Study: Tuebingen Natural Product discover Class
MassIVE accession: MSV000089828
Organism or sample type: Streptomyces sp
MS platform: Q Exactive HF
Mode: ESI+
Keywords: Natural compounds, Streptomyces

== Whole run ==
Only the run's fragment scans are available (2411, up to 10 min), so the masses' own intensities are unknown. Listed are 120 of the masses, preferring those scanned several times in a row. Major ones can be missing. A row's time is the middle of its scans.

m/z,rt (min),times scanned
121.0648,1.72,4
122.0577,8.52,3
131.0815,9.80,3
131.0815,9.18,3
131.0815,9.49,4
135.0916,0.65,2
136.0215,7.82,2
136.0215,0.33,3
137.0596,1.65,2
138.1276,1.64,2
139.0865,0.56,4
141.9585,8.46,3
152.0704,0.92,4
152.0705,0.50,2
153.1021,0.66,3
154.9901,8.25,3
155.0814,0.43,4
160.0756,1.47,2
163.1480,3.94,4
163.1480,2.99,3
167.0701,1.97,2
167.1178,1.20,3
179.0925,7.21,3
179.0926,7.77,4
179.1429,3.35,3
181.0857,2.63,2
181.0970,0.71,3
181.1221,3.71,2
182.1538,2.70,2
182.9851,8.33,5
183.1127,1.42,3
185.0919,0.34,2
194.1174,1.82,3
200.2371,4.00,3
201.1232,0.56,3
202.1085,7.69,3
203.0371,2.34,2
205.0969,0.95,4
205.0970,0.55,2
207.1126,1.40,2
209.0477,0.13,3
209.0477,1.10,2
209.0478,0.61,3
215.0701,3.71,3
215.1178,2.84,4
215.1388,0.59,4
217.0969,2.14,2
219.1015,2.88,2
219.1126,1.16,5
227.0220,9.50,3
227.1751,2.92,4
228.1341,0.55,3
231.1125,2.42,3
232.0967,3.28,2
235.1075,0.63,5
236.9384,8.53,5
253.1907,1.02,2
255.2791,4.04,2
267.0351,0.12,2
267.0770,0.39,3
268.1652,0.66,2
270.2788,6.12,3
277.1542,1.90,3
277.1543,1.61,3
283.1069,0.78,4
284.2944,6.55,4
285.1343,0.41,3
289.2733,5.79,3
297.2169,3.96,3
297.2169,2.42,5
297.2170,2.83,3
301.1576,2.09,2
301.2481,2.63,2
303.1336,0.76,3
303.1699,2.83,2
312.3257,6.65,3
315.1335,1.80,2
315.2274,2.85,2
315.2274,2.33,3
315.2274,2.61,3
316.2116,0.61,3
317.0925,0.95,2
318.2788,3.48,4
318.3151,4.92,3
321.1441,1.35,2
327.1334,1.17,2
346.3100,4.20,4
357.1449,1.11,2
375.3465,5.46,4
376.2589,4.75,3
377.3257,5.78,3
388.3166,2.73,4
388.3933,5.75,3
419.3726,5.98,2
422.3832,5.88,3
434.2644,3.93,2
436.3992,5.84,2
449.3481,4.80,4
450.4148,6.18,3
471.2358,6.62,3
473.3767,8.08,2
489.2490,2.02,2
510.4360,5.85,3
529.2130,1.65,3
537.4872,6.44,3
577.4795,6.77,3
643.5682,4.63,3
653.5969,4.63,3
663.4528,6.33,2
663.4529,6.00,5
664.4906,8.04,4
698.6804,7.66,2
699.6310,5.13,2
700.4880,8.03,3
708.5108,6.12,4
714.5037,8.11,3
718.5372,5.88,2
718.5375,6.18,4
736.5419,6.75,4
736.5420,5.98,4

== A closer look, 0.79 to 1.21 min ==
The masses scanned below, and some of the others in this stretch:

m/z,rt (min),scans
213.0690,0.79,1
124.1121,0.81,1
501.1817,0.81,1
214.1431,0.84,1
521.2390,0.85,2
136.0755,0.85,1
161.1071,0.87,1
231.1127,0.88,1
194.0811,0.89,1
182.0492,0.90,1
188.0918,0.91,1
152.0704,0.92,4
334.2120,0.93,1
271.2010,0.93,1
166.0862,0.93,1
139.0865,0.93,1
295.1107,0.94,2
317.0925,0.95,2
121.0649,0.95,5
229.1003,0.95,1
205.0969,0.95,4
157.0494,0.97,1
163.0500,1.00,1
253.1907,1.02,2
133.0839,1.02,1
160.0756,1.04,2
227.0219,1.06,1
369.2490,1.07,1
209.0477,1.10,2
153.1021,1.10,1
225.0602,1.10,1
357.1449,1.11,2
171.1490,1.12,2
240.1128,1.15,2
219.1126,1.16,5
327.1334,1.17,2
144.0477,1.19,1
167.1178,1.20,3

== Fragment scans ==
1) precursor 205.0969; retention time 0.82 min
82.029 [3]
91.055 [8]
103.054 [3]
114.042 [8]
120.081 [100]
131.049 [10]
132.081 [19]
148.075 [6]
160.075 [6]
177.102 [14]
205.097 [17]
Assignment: Tentatively O=C1CNC(=O)C(Cc2ccccc2)N1 or a related isomer (C11H12N2O2, [M+H]+).
Assigned peaks:
  205.097 precursor
  177.102 C10H13N2O+
  160.075 C10H10NO+
  148.075 C9H10NO+
  132.081 C9H10N+
  131.049 C9H7O+
  120.081 C8H10N+
  91.055 C7H7+

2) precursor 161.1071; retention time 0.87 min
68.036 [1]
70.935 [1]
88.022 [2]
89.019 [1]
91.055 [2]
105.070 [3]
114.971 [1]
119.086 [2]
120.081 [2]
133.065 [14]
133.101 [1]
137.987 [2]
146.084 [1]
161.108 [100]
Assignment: Best ion formula, uncertain: C10H13N2+. Another ion of the same compound would help confirm this.

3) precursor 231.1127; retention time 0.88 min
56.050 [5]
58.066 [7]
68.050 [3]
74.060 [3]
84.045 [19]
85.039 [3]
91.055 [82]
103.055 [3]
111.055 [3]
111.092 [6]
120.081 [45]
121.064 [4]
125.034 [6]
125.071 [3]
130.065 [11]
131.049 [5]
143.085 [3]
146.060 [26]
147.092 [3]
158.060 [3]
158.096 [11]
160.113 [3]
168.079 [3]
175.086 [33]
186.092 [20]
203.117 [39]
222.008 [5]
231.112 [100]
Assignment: Composition C13H15N2O2+; not identified further.
Assigned peaks:
  231.112 precursor
  203.117 C12H15N2O+
  186.092 C12H12NO+
  175.086 C10H11N2O+
  158.096 C11H12N+
  147.092 C9H11N2+
  146.060 C9H8NO+
  131.049 C9H7O+
  130.065 C9H8N+
  125.034 C5H5N2O2+
  121.064 C8H9O+
  120.081 C8H10N+
  111.092 C6H11N2+
  91.055 C7H7+
  84.045 C4H6NO+
  58.066 C3H8N+
  56.050 C3H6N+
Chance of each structure:
  0.12 3-benzyl-6-(2-hydroxyethyl)piperazine-2,5-dione, O=C1NC(Cc2ccccc2)C(=O)NC1CCO as [M+H-H2O]+
  0.06 O=C1NC2CCC(=O)N2C1Cc1ccccc1 as [M+H]+
  0.82 not listed

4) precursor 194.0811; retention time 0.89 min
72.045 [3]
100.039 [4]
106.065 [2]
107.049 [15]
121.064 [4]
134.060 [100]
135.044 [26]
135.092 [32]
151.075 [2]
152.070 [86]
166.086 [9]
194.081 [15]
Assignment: C10H12NO3+; most likely C10H11NO3 as [M+H]+. No structure assigned.
Assigned peaks:
  194.081 precursor
  166.086 C9H12NO2+
  152.070 C8H10NO2+
  135.044 C8H7O2+
  134.060 C8H8NO+
  121.064 C8H9O+
  107.049 C7H7O+
Chance of each structure for C10H11NO3 [M+H]+:
  0.19 N-[2-(4-Hydroxyphenyl)-2-oxoethyl]acetamide, CC(=O)NCC(=O)c1ccc(O)cc1
  0.03 N-acetyl-2-(4-hydroxyphenyl)acetamide, CC(=O)NC(=O)Cc1ccc(O)cc1
  0.78 not listed

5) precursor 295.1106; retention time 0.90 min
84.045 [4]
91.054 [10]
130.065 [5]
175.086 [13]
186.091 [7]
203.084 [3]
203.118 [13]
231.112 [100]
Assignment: C14H19N2O3S+; most likely C14H18N2O3S as [M+H]+. No structure assigned.
Assigned peaks:
  231.112 C13H15N2O2+
  203.118 C12H15N2O+
  186.091 C12H12NO+
  175.086 C10H11N2O+
  130.065 C9H8N+
  91.054 C7H7+

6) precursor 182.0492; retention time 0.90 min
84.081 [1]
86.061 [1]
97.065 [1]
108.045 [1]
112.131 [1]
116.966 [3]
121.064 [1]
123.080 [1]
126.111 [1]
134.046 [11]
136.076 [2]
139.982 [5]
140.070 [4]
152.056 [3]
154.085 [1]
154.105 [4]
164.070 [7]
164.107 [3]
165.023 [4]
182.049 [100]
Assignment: Tentatively 6-Methylthioguanine, CSc1nc(N)nc2[nH]cnc12 or a related isomer (C6H7N5S, [M+H]+).

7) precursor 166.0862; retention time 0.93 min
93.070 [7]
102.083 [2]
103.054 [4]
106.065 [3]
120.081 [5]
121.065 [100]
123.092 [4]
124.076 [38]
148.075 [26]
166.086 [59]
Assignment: Composition C9H12NO2+; not identified further.
Assigned peaks:
  166.086 precursor
  148.075 C9H10NO+
  124.076 C7H10NO+
  121.065 C8H9O+
  120.081 C8H10N+
  103.054 C8H7+
  93.070 C7H9+

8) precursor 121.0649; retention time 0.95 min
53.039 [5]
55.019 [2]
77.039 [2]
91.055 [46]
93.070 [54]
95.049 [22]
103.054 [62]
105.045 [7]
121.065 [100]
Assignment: Composition C8H9O+; not identified further.
Assigned peaks:
  121.065 precursor
  103.054 C8H7+
  95.049 C6H7O+
  93.070 C7H9+
  91.055 C7H7+
  53.039 C4H5+

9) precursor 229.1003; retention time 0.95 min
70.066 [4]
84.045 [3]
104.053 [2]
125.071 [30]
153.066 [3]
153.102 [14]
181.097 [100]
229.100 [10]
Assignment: Tentatively cyclo(methionylpropyl), CSCCC1NC(=O)C2CCCN2C1=O or a related isomer (C10H16N2O2S, [M+H]+).
Assigned peaks:
  229.100 precursor
  181.097 C9H13N2O2+
  153.102 C8H13N2O+
  125.071 C6H9N2O+
  70.066 C4H8N+

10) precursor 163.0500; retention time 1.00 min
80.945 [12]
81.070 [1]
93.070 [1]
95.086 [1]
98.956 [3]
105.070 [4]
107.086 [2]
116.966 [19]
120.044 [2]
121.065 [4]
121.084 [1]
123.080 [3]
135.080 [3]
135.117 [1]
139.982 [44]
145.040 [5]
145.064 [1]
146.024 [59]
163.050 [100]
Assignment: Tentatively Benzoyleneurea, Oc1nc(O)c2ccccc2n1 (C8H6N2O2, [M+H]+).

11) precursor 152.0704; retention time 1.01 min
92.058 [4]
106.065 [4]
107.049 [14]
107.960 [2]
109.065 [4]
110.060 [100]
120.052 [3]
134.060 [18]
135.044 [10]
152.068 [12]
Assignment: Composition C8H10NO2+; not identified further.
Assigned peaks:
  135.044 C8H7O2+
  134.060 C8H8NO+
  110.060 C6H8NO+
  109.065 C7H9O+
  107.049 C7H7O+

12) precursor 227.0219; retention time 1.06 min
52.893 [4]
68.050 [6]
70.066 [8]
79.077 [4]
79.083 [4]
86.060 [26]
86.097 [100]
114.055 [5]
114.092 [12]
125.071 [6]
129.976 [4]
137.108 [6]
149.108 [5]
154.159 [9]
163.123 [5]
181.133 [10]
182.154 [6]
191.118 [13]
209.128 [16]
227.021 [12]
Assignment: No confident formula. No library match.

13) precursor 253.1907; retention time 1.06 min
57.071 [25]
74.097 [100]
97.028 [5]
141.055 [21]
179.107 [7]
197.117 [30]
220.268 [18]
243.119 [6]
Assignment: Low-mass fragments fit 97.028 C5H5O2+, 74.097 C4H12N+. No confident formula. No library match.

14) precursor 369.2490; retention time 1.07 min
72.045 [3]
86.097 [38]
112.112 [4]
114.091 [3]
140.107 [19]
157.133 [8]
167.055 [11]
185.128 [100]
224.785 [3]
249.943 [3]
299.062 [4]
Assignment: Composition C18H33N4O4+; not identified further.
Assigned peaks:
  185.128 C9H17N2O2+
  157.133 C8H17N2O+
  140.107 C8H14NO+
  86.097 C5H12N+

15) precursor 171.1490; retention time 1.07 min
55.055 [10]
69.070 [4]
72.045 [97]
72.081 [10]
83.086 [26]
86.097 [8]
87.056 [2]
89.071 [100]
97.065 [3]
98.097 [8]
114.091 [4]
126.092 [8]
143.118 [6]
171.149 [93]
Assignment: C9H19N2O+; most likely C9H18N2O as [M+H]+. No structure assigned.
Assigned peaks:
  171.149 precursor
  143.118 C7H15N2O+
  126.092 C7H12NO+
  98.097 C6H12N+
  89.071 C3H9N2O+
  86.097 C5H12N+
  83.086 C6H11+
  72.081 C4H10N+
  72.045 C3H6NO+
  55.055 C4H7+
Chance of each structure for C9H18N2O [M+H]+:
  0.38 3-Cyclohexyl-1,1-dimethylurea, CN(C)C(=O)NC1CCCCC1
  0.62 not listed

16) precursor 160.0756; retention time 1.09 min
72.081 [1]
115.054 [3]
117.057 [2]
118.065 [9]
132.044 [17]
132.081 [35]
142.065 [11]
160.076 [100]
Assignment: Composition C10H10NO+; not identified further.
Assigned peaks:
  160.076 precursor
  142.065 C10H8N+
  132.081 C9H10N+
  132.044 C8H6NO+
  118.065 C8H8N+
  115.054 C9H7+

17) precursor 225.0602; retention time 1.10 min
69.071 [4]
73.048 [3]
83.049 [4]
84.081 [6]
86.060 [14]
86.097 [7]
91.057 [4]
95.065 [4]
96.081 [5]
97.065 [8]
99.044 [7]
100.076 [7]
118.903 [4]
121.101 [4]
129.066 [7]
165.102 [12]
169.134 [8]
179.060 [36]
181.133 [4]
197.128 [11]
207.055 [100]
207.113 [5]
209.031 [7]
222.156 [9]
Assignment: Low-mass fragments fit 129.066 C5H9N2O2+, 99.044 C5H7O2+, 97.065 C6H9O+. No confident formula. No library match.

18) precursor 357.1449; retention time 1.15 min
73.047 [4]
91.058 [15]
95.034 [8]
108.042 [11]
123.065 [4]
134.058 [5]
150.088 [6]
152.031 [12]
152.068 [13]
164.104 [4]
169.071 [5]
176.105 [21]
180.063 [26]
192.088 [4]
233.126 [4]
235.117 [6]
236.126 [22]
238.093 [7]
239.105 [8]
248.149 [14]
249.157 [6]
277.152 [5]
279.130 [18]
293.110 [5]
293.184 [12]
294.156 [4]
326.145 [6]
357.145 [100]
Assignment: Low-mass fragments fit 123.065 C4H11O4+. Formula candidates: C14H26N2NaO5S+ 0.09. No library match.

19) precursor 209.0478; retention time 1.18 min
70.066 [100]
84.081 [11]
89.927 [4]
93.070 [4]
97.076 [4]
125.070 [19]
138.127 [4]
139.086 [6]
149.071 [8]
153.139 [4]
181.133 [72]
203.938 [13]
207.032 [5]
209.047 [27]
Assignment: Likely inorganic or metal-containing ion. This scan alone may not settle the call.

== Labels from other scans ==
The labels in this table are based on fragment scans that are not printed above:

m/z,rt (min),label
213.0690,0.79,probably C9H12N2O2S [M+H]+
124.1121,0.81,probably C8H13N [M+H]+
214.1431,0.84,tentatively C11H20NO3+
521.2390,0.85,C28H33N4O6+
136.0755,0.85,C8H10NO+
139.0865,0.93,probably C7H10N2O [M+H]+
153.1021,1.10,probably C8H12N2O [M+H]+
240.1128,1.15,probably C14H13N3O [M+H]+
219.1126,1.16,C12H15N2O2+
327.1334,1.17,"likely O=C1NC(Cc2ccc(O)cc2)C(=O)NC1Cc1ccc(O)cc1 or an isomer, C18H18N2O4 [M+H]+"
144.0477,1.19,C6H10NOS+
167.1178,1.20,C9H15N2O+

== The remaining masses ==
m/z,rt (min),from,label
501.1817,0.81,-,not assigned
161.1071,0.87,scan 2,tentatively C10H13N2+
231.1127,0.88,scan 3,C13H15N2O2+
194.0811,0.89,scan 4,probably C10H11NO3 [M+H]+
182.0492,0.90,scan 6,"tentatively 6-Methylthioguanine or an isomer, C6H7N5S [M+H]+"
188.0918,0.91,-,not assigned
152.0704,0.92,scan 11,C8H10NO2+
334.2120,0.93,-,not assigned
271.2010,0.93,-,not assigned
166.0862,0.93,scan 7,C9H12NO2+
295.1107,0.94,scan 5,probably C14H18N2O3S [M+H]+
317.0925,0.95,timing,probably [M+Na]+ of the molecule that gives 295.1107 (C14H18N2O3S)
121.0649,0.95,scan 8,C8H9O+
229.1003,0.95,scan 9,"tentatively cyclo(methionylpropyl) or an isomer, C10H16N2O2S [M+H]+"
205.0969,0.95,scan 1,"tentatively O=C1CNC(=O)C(Cc2ccccc2)N1 or an isomer, C11H12N2O2 [M+H]+"
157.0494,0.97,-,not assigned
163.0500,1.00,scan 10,"tentatively Benzoyleneurea, C8H6N2O2 [M+H]+"
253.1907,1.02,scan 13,not assigned
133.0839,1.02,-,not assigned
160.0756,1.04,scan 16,C10H10NO+
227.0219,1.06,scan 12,not assigned
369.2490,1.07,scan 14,C18H33N4O4+
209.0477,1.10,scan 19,probably an inorganic or metal-containing ion
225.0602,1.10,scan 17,not assigned
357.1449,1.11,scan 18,not assigned
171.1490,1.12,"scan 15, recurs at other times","probably C9H18N2O [M+H]+ (perhaps background, or a peak's tail)"

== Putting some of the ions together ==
- At 0.94 min, 2 masses probably come from one molecule, C14H18N2O3S: 295.1107 [M+H]+ and 317.0925 [M+Na]+.